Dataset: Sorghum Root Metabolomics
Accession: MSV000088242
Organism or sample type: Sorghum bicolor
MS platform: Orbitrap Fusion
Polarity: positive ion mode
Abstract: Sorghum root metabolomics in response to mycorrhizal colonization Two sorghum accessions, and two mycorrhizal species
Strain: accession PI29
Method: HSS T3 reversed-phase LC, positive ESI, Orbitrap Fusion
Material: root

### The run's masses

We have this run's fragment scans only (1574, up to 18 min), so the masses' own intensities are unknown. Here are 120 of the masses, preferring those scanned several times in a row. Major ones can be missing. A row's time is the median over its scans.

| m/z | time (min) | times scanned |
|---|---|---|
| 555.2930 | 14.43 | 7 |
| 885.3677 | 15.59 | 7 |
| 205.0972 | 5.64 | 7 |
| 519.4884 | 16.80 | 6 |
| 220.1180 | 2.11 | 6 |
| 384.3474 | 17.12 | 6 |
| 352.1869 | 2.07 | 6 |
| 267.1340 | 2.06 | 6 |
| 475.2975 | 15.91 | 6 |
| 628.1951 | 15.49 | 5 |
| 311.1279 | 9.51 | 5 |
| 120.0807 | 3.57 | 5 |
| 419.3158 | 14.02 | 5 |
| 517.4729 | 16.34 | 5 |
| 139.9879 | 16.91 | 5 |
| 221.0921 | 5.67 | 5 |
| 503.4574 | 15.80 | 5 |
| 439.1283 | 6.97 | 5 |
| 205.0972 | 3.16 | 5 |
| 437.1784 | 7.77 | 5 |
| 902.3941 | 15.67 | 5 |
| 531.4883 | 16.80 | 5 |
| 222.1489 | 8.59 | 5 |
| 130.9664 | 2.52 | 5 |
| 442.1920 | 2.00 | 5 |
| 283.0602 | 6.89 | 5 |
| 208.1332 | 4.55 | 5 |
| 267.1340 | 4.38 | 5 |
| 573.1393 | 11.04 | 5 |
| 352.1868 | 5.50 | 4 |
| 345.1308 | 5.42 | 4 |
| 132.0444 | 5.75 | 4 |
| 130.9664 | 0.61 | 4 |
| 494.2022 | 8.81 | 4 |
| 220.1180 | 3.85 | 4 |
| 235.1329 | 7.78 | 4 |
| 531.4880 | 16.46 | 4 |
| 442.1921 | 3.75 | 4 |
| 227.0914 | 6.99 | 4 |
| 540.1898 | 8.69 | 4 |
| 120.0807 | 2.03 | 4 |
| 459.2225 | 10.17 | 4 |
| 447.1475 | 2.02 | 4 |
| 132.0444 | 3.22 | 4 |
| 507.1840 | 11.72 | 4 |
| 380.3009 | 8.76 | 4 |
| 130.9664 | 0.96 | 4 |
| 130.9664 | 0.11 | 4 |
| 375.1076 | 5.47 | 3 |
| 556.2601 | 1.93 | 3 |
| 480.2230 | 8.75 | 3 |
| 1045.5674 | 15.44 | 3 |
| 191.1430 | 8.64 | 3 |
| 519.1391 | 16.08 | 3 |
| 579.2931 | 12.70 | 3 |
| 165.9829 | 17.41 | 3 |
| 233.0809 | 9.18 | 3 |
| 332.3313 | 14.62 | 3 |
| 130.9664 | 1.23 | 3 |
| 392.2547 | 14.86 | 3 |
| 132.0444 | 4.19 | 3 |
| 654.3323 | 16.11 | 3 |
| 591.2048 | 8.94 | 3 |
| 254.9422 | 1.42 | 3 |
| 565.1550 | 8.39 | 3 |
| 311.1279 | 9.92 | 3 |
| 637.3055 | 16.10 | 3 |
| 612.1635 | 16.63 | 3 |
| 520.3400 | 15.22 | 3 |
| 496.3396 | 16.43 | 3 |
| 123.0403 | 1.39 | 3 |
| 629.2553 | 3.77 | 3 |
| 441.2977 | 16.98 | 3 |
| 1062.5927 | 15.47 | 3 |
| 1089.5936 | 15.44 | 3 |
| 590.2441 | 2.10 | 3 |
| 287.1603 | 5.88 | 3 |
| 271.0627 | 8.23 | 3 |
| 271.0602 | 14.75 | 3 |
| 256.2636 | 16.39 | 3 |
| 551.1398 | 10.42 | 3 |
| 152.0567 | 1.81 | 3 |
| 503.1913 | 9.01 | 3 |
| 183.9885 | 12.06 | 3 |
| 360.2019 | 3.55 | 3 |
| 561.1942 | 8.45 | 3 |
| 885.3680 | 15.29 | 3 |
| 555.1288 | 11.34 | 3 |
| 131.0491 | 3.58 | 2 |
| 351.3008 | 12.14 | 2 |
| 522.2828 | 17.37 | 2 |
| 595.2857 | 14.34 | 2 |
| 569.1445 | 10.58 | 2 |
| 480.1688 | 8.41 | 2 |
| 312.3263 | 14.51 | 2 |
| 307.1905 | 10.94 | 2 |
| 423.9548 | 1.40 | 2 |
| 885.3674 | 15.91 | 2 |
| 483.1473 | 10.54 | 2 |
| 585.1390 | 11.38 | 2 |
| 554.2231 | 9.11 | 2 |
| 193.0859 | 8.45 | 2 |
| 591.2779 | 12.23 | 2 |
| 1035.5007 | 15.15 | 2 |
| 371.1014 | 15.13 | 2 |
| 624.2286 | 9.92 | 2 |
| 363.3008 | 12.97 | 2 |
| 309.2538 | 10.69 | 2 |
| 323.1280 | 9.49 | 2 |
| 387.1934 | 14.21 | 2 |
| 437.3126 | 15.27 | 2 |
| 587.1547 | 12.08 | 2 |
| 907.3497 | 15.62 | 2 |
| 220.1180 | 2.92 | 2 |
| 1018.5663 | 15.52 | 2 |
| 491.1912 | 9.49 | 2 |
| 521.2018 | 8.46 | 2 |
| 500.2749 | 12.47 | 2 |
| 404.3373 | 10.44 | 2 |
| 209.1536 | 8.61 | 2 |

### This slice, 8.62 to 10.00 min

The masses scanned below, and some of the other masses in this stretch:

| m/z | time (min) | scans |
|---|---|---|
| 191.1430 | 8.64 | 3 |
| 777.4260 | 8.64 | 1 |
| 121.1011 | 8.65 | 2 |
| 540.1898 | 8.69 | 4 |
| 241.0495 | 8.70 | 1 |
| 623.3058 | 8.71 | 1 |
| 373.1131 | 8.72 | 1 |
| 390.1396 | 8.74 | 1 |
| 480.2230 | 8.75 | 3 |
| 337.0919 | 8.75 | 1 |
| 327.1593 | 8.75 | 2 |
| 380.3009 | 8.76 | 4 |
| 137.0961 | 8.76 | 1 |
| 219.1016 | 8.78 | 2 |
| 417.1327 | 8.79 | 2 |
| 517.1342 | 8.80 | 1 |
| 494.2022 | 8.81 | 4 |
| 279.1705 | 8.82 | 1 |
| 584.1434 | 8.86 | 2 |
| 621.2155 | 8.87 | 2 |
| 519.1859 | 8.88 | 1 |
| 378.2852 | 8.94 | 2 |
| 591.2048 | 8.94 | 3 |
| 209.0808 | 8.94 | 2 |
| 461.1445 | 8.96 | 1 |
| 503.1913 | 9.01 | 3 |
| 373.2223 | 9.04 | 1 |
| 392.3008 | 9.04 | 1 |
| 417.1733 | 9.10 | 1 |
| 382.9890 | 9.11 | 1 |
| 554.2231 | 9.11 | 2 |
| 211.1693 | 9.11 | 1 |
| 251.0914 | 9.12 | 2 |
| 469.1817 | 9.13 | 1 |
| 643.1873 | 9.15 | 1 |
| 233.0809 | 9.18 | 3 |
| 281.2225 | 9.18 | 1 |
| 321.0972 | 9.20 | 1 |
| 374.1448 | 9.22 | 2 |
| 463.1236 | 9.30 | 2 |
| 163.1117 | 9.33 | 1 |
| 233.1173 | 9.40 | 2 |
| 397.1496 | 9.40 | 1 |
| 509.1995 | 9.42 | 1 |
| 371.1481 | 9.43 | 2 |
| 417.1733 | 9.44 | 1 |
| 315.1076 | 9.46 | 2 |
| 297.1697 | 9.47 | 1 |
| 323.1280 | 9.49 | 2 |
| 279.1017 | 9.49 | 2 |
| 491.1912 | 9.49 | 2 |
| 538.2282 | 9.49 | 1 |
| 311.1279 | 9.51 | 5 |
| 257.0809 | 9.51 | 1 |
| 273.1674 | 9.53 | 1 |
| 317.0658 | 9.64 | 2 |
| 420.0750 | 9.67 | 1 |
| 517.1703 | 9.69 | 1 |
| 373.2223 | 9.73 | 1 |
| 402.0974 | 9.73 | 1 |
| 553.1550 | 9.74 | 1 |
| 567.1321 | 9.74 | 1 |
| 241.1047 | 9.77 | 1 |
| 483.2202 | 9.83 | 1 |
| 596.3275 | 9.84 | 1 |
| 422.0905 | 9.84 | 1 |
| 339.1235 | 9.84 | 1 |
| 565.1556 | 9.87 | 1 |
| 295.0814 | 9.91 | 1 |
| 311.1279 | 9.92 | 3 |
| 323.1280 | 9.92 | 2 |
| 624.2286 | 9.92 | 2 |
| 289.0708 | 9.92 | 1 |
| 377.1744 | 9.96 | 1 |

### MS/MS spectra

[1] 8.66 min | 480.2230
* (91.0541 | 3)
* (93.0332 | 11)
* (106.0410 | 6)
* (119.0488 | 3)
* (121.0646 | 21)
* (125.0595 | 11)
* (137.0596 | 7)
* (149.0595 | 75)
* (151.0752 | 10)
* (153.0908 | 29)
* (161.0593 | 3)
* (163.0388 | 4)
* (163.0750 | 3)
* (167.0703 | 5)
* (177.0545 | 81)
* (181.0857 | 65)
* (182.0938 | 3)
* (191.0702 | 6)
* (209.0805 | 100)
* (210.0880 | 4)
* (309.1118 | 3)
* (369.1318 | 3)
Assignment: Likely formula C24H30O9 ([M+NH4]+, ion C24H34NO9+).
Peak assignments:
  209.0805: C11H13O4+
  191.0702: C11H11O3+
  181.0857: C10H13O3+
  177.0545: C10H9O3+
  167.0703: C9H11O3+
  153.0908: C9H13O2+
  151.0752: C9H11O2+
  149.0595: C9H9O2+
  137.0596: C8H9O2+
  125.0595: C7H9O2+
  121.0646: C8H9O+
  93.0332: C6H5O+

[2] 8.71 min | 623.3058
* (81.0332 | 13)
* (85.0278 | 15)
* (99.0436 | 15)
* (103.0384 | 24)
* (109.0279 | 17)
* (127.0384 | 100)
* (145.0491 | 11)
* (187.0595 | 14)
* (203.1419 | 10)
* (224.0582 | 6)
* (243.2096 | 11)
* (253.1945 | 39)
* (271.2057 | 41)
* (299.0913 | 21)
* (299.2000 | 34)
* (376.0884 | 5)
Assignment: The ion is C32H47O12+.
Peak assignments:
  299.2000: C20H27O2+
  299.0913: C17H15O5+
  253.1945: C19H25+
  243.2096: C18H27+
  203.1419: C14H19O+
  187.0595: C8H11O5+
  145.0491: C6H9O4+
  127.0384: C6H7O3+
  109.0279: C6H5O2+
  103.0384: C4H7O3+
  99.0436: C5H7O2+
  85.0278: C4H5O2+
  81.0332: C5H5O+

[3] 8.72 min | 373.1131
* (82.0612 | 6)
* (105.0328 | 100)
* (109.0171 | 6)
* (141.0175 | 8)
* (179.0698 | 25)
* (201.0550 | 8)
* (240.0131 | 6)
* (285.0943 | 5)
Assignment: [M+H]+ of C16H20O10; a weak lead is O=C(OCC(O)COC1OC(C(=O)O)C(O)C(O)C1O)c1ccccc1 or something close to it.
Peak assignments:
  179.0698: C10H11O3+
  141.0175: C6H5O4+
  105.0328: C7H5O+

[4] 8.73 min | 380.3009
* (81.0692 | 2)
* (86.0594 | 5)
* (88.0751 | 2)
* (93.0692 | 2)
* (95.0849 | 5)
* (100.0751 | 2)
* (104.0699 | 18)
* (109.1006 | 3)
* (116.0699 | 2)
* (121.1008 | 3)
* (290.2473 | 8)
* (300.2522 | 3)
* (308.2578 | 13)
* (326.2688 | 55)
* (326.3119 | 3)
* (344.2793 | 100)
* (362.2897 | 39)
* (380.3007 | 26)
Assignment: Likely formula C19H41NO6 ([M+H]+, ion C19H42NO6+).
Peak assignments:
  380.3007: precursor
  362.2897: C19H40NO5+
  344.2793: C19H38NO4+
  326.2688: C19H36NO3+
  308.2578: C19H34NO2+
  290.2473: C19H32NO+
  104.0699: C4H10NO2+
  95.0849: C7H11+
  86.0594: C4H8NO+

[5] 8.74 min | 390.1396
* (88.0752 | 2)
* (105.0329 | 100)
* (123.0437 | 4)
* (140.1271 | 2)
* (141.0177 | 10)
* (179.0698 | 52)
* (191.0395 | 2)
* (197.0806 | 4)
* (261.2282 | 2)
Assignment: Appears at about the same time as scan 3, and the two masses fit one molecule, C16H20O10, as [M+H]+ there and [M+NH4]+ here. So this ion is probably C16H24NO10+.
Peak assignments:
  197.0806: C10H13O4+
  179.0698: C10H11O3+
  141.0177: C6H5O4+
  123.0437: C7H7O2+
  105.0329: C7H5O+

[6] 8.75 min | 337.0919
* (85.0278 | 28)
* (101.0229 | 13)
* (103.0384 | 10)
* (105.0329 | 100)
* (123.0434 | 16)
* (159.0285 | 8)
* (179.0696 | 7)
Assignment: Best ion formula, uncertain: C16H17O8+.
Peak assignments:
  179.0696: C10H11O3+
  159.0285: C6H7O5+
  123.0434: C7H7O2+
  105.0329: C7H5O+
  103.0384: C4H7O3+
  101.0229: C4H5O3+
  85.0278: C4H5O2+

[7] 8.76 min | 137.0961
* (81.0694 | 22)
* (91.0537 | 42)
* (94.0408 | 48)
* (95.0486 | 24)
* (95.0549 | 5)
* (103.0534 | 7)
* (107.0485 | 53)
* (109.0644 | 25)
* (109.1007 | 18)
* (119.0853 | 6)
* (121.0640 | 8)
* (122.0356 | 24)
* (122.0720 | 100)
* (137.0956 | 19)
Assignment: The ion is C9H13O+. Possibly formed in the source.
Peak assignments:
  137.0956: precursor
  122.0720: C8H10O+•
  121.0640: C8H9O+
  119.0853: C9H11+
  109.1007: C8H13+
  109.0644: C7H9O+
  107.0485: C7H7O+
  103.0534: C8H7+
  95.0486: C6H7O+
  94.0408: C6H6O+•
  91.0537: C7H7+
  81.0694: C6H9+

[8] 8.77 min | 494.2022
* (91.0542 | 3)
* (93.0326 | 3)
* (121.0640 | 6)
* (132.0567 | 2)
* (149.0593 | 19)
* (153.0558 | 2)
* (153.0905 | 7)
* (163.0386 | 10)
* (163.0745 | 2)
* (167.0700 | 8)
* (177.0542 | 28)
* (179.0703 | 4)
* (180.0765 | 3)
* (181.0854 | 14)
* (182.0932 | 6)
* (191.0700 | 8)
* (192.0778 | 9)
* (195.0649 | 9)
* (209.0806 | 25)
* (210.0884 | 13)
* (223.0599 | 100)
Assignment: Likely formula C24H28O10 ([M+NH4]+, ion C24H32NO10+).
Peak assignments:
  223.0599: C11H11O5+
  210.0884: C11H14O4+•
  209.0806: C11H13O4+
  195.0649: C10H11O4+
  191.0700: C11H11O3+
  181.0854: C10H13O3+
  177.0542: C10H9O3+
  167.0700: C9H11O3+
  163.0386: C9H7O3+
  153.0905: C9H13O2+
  149.0593: C9H9O2+
  121.0640: C8H9O+
Possible structures for C24H28O10 [M+NH4]+ (probability):
  COc1cc(C(=O)C(COC(C)=O)Oc2c(OC)cc(C)cc2OC)cc(OC)c1OC(C)=O 8%
  COc1cc(C(OC(C)=O)C(C)Oc2c(OC)cc(C=CC(=O)O)cc2OC)cc(OC)c1O (in silico) 4%
  other 88%

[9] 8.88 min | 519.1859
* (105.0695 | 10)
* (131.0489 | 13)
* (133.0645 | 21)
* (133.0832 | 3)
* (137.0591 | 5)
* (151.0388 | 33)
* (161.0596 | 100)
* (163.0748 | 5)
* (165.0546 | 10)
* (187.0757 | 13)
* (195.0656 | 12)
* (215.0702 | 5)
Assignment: The ion is C26H31O11+.
Peak assignments:
  215.0702: C13H11O3+
  187.0757: C12H11O2+
  165.0546: C9H9O3+
  163.0748: C10H11O2+
  161.0596: C10H9O2+
  151.0388: C8H7O3+
  137.0591: C8H9O2+
  133.0645: C9H9O+
  131.0489: C9H7O+
  105.0695: C8H9+

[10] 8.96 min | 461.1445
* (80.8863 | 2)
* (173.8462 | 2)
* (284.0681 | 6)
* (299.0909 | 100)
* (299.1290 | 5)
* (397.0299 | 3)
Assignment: The ion is C23H25O10+.
Peak assignments:
  299.0909: C17H15O5+

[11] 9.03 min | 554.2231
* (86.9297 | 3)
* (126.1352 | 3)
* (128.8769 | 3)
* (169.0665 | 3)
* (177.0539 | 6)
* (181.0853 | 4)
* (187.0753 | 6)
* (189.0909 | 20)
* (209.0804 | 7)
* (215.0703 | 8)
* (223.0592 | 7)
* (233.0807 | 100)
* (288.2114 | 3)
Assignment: Likely formula C26H32O12 ([M+NH4]+, ion C26H36NO12+).
Peak assignments:
  233.0807: C13H13O4+
  223.0592: C11H11O5+
  215.0703: C13H11O3+
  209.0804: C11H13O4+
  189.0909: C12H13O2+
  187.0753: C12H11O2+
  177.0539: C10H9O3+

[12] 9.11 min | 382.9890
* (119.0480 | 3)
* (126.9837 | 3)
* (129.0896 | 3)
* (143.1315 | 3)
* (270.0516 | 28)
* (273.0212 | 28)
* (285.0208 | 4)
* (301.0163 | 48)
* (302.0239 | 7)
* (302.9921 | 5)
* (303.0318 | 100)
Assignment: Likely formula C15H10O8S2 ([M+H]+, ion C15H11O8S2+).
Peak assignments:
  303.0318: C15H11O5S+
  301.0163: C15H9O5S+
  285.0208: C15H9O4S+
  273.0212: C14H9O4S+
  270.0516: C15H10O5+•

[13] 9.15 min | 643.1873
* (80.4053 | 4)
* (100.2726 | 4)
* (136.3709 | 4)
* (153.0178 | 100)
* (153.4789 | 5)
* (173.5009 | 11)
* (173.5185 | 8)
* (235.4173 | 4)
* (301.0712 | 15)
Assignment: The ion is C28H35O17+.
Peak assignments:
  153.0178: C7H5O4+

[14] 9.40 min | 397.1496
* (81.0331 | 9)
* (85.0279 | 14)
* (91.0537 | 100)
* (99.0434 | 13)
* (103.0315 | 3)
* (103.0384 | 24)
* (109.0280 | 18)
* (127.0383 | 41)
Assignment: The ion is C19H25O9+.
Peak assignments:
  127.0383: C6H7O3+
  109.0280: C6H5O2+
  103.0384: C4H7O3+
  99.0434: C5H7O2+
  91.0537: C7H7+
  85.0279: C4H5O2+
  81.0331: C5H5O+

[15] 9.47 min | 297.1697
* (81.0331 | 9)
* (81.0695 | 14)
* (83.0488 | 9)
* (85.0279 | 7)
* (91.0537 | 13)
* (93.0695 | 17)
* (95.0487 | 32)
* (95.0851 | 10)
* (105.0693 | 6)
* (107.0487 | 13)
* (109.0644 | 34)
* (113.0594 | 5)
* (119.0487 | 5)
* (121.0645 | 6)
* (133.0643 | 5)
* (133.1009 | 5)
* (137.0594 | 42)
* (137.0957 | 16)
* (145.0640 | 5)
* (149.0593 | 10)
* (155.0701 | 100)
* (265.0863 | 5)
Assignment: The ion is C16H25O5+.
Peak assignments:
  155.0701: C8H11O3+
  149.0593: C9H9O2+
  145.0640: C10H9O+
  137.0957: C9H13O+
  137.0594: C8H9O2+
  133.1009: C10H13+
  133.0643: C9H9O+
  121.0645: C8H9O+
  119.0487: C8H7O+
  113.0594: C6H9O2+
  109.0644: C7H9O+
  107.0487: C7H7O+
  105.0693: C8H9+
  95.0851: C7H11+
  95.0487: C6H7O+
  93.0695: C7H9+
  91.0537: C7H7+
  85.0279: C4H5O2+
  83.0488: C5H7O+
  81.0695: C6H9+
  81.0331: C5H5O+

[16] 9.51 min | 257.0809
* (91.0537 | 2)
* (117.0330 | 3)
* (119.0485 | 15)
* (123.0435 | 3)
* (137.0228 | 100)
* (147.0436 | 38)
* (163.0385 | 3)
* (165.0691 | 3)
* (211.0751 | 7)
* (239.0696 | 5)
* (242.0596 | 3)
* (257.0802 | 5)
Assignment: Putatively isoliquiritigenin (C15H12O4, [M+H]+): c1cc(O)cc(O)c1C(=O)C=Cc1ccc(O)cc1 The isomer Liquiritigenin (O=C1CC(c2ccc(O)cc2)Oc2cc(O)ccc21) fits about as well.
Peak assignments:
  257.0802: precursor
  239.0696: C15H11O3+
  211.0751: C14H11O2+
  165.0691: C13H9+
  163.0385: C9H7O3+
  147.0436: C9H7O2+
  137.0228: C7H5O3+
  123.0435: C7H7O2+
  119.0485: C8H7O+
  117.0330: C8H5O+

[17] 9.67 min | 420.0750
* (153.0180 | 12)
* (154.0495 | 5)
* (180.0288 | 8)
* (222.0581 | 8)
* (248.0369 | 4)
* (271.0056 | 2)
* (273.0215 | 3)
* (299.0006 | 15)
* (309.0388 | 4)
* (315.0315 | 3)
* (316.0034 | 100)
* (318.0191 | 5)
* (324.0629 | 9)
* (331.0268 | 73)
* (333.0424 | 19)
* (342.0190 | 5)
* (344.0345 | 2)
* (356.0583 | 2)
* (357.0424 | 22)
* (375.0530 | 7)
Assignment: The ion is C19H18NO8S+.
Peak assignments:
  375.0530: C18H15O7S+
  357.0424: C18H13O6S+
  333.0424: C16H13O6S+
  331.0268: C16H11O6S+
  316.0034: C15H8O6S+•
  309.0388: C17H9O6+
  248.0369: C12H10NO3S+
  222.0581: C11H12NO2S+
  180.0288: C8H6NO4+
  154.0495: C7H8NO3+
  153.0180: C7H5O4+

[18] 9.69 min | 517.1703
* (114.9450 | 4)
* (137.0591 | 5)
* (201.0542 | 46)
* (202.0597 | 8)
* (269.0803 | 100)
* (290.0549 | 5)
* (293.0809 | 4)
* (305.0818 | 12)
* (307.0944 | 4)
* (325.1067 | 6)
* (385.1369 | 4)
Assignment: The ion is C26H29O11+.
Peak assignments:
  325.1067: C19H17O5+
  307.0944: C19H15O4+
  269.0803: C16H13O4+
  201.0542: C12H9O3+
  137.0591: C8H9O2+

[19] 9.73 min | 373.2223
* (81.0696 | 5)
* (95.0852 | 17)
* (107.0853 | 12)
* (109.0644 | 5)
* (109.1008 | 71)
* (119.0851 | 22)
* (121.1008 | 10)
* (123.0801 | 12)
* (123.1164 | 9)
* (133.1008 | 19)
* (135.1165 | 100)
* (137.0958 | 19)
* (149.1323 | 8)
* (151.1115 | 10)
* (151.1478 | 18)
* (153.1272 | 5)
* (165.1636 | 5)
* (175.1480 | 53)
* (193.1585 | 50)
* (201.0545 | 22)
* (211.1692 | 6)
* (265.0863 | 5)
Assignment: Likely formula C19H32O7 ([M+H]+, ion C19H33O7+).
Peak assignments:
  211.1692: C13H23O2+
  201.0545: C12H9O3+
  193.1585: C13H21O+
  175.1480: C13H19+
  165.1636: C12H21+
  153.1272: C10H17O+
  151.1478: C11H19+
  151.1115: C10H15O+
  149.1323: C11H17+
  137.0958: C9H13O+
  135.1165: C10H15+
  133.1008: C10H13+
  123.1164: C9H15+
  123.0801: C8H11O+
  121.1008: C9H13+
  119.0851: C9H11+
  109.1008: C8H13+
  109.0644: C7H9O+
  107.0853: C8H11+
  95.0852: C7H11+
  81.0696: C6H9+

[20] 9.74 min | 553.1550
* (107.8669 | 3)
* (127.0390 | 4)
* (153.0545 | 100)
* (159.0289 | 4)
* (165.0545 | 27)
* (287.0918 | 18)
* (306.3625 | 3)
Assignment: Likely formula C25H28O14 ([M+H]+, ion C25H29O14+).
Peak assignments:
  165.0545: C9H9O3+
  153.0545: C8H9O3+

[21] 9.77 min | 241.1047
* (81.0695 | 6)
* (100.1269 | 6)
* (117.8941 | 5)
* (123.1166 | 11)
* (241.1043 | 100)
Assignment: Likely formula C10H18O5 ([M+Na]+, ion C10H18NaO5+). This ion alone may not settle the call.
Peak assignments:
  241.1043: precursor
  123.1166: C9H15+
  81.0695: C6H9+

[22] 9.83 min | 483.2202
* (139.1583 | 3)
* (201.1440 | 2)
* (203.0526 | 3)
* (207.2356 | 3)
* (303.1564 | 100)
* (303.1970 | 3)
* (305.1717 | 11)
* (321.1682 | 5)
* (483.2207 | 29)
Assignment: Likely formula C22H36O10 ([M+Na]+, ion C22H36NaO10+).
Peak assignments:
  483.2207: precursor
  321.1682: C18H25O5+
  305.1717: C16H26NaO4+
  303.1564: C16H24NaO4+

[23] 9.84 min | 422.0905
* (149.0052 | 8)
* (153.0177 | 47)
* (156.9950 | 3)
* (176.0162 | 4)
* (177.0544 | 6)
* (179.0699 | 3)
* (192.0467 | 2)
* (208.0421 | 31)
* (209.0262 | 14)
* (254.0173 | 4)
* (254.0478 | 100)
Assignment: Best ion formula, uncertain: C19H20NO8S+.
Peak assignments:
  254.0478: C11H12NO4S+
  209.0262: C10H9O3S+
  208.0421: C10H10NO2S+
  177.0544: C10H9O3+
  153.0177: C7H5O4+
  149.0052: C8H5OS+

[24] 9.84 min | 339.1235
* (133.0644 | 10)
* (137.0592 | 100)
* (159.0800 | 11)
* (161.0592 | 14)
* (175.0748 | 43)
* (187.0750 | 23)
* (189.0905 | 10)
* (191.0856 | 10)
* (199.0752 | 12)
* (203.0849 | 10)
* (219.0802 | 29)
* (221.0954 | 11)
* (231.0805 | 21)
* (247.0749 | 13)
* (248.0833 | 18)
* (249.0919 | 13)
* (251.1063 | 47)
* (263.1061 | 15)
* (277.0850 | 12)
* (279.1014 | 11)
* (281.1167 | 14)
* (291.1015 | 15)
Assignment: The ion is C20H19O5+.
Peak assignments:
  291.1015: C19H15O3+
  281.1167: C18H17O3+
  279.1014: C18H15O3+
  277.0850: C18H13O3+
  263.1061: C18H15O2+
  251.1063: C17H15O2+
  248.0833: C17H12O2+•
  247.0749: C17H11O2+
  231.0805: C17H11O+
  221.0954: C16H13O+
  219.0802: C16H11O+
  203.0849: C16H11+
  199.0752: C13H11O2+
  191.0856: C15H11+
  189.0905: C12H13O2+
  187.0750: C12H11O2+
  175.0748: C11H11O2+
  161.0592: C10H9O2+
  159.0800: C11H11O+
  137.0592: C8H9O2+
  133.0644: C9H9O+

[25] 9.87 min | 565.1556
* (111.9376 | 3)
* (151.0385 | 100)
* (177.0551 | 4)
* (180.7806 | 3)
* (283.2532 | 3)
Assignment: Best ion formula, uncertain: C26H29O14+.
Peak assignments:
  151.0385: C8H7O3+

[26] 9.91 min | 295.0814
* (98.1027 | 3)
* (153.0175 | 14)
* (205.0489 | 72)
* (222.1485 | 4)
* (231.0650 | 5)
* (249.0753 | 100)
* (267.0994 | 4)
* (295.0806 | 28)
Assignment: Likely formula C14H14O7 ([M+H]+, ion C14H15O7+).
Peak assignments:
  295.0806: precursor
  249.0753: C13H13O5+
  231.0650: C13H11O4+
  205.0489: C11H9O4+
  153.0175: C7H5O4+
Possible structures for C14H14O7 [M+H]+ (probability):
  O=C(O)C(O)CCCc1cc(=O)c2c(O)cc(O)cc2o1 (in silico) 15%
  other 85%

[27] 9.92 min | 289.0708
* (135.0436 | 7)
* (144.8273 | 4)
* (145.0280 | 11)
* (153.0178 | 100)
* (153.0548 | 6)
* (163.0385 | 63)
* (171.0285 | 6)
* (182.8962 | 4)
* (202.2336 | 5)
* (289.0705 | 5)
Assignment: [M+H]+ of C15H12O6; probably Eriodictyol, O=C1CC(c2ccc(O)c(O)c2)Oc2cc(O)cc(O)c21 or a near isomer.
Peak assignments:
  289.0705: precursor
  171.0285: C7H7O5+
  163.0385: C9H7O3+
  153.0548: C8H9O3+
  153.0178: C7H5O4+
  145.0280: C9H5O2+
  135.0436: C8H7O2+
Possible structures for C15H12O6 [M+H]+ (probability):
  Eriodictyol, O=C1CC(c2ccc(O)c(O)c2)Oc2cc(O)cc(O)c21 46%
  2',3,4,4',6'-pentahydroxychalcone, O=C(C=Cc1ccc(O)c(O)c1)c1c(O)cc(O)cc1O 22%
  other 32%

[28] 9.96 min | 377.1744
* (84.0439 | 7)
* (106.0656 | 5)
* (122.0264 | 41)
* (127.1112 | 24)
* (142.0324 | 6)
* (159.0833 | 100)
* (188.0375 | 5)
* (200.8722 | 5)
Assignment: Likely formula C16H28N2O6S ([M+H]+, ion C16H29N2O6S+). Class: Carboxylic acids and derivatives.
Peak assignments:
  188.0375: C7H10NO3S+
  159.0833: C8H15OS+
  142.0324: C6H8NOS+
  127.1112: C8H15O+
  122.0264: C3H8NO2S+
  106.0656: C7H8N+
  84.0439: C4H6NO+

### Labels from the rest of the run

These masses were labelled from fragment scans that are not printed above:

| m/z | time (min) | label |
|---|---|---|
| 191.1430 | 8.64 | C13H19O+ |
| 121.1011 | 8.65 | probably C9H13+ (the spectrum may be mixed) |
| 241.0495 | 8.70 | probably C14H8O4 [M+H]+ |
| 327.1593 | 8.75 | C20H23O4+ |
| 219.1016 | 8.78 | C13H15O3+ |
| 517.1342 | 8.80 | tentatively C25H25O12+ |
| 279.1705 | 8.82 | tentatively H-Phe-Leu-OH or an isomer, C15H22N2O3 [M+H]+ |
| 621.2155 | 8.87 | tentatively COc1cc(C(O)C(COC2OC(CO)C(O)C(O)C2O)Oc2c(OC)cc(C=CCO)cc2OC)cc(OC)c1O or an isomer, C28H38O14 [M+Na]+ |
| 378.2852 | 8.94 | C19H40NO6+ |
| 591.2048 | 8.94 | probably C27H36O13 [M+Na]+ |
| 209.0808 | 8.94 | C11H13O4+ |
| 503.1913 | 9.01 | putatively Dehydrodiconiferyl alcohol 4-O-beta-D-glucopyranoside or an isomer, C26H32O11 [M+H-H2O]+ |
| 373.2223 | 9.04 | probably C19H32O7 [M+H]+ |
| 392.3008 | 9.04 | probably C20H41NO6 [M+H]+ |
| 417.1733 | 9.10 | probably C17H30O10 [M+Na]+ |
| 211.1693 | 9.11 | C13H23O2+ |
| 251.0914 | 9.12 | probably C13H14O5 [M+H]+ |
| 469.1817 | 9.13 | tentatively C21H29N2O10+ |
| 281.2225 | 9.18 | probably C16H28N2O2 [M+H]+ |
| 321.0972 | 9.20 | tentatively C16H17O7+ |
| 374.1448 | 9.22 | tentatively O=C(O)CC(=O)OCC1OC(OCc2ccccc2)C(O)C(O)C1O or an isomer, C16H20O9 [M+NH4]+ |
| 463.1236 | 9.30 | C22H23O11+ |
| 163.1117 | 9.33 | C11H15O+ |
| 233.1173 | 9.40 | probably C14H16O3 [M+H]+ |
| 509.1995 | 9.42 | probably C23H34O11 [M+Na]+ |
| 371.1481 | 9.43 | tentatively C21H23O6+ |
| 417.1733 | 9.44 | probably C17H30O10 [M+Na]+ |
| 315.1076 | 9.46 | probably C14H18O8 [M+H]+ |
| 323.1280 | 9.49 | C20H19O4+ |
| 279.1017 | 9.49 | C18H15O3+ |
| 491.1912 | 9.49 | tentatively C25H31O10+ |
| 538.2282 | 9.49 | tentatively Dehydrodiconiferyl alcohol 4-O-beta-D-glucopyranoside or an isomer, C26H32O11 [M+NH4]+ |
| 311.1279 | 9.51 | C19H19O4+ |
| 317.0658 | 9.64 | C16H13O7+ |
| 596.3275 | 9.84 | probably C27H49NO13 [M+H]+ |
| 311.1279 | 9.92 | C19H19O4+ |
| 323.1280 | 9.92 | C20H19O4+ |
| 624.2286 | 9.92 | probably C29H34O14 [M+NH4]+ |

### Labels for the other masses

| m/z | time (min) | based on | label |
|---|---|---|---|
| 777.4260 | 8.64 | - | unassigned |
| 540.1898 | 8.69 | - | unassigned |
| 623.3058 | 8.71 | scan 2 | C32H47O12+ |
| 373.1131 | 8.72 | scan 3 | tentatively O=C(OCC(O)COC1OC(C(=O)O)C(O)C(O)C1O)c1ccccc1 or an isomer, C16H20O10 [M+H]+ |
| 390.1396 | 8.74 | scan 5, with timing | probably [M+NH4]+ of the molecule that gives 373.1131 (tentatively O=C(OCC(O)COC1OC(C(=O)O)C(O)C(O)C1O)c1ccccc1 or an isomer) |
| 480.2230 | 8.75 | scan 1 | probably C24H30O9 [M+NH4]+ |
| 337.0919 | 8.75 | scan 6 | tentatively C16H17O8+ |
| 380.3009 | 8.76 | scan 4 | probably C19H41NO6 [M+H]+ |
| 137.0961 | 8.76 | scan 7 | C9H13O+ |
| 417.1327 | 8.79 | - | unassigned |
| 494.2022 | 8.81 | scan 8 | probably C24H28O10 [M+NH4]+ |
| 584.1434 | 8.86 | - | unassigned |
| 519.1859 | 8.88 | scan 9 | C26H31O11+ |
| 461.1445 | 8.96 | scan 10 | C23H25O10+ |
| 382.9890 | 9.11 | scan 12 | probably C15H10O8S2 [M+H]+ |
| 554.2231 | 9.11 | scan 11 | probably C26H32O12 [M+NH4]+ |
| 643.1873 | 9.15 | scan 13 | C28H35O17+ |
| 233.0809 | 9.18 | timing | probably [M+H-H2O]+ of the molecule that gives 251.0914 (C13H14O5) |
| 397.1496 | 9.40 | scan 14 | C19H25O9+ |
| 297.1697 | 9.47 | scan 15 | C16H25O5+ |
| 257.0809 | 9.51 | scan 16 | putatively isoliquiritigenin or an isomer, C15H12O4 [M+H]+ |
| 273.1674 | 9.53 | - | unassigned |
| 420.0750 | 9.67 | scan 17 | C19H18NO8S+ |
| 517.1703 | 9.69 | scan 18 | C26H29O11+ |
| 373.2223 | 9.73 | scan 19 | probably C19H32O7 [M+H]+ |
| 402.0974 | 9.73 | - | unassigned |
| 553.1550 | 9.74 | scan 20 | probably C25H28O14 [M+H]+ |
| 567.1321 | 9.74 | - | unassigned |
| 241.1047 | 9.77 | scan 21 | probably C10H18O5 [M+Na]+ |
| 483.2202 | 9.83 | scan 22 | probably C22H36O10 [M+Na]+ |
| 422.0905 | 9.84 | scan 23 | tentatively C19H20NO8S+ |
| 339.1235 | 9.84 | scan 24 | C20H19O5+ |
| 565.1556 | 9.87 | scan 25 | tentatively C26H29O14+ |
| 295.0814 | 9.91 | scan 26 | probably C14H14O7 [M+H]+ |
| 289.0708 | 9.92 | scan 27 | likely Eriodictyol or an isomer, C15H12O6 [M+H]+ |
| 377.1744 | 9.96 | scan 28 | probably C16H28N2O6S [M+H]+ |

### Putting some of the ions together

- At 8.72 min, 2 masses probably come from one molecule, tentatively O=C(OCC(O)COC1OC(C(=O)O)C(O)C(O)C1O)c1ccccc1 or an isomer (C16H20O10): 373.1131 [M+H]+ and 390.1396 [M+NH4]+.
- At 9.12 min, 2 masses probably come from one molecule, C13H14O5: 251.0914 [M+H]+ and 233.0809 [M+H-H2O]+.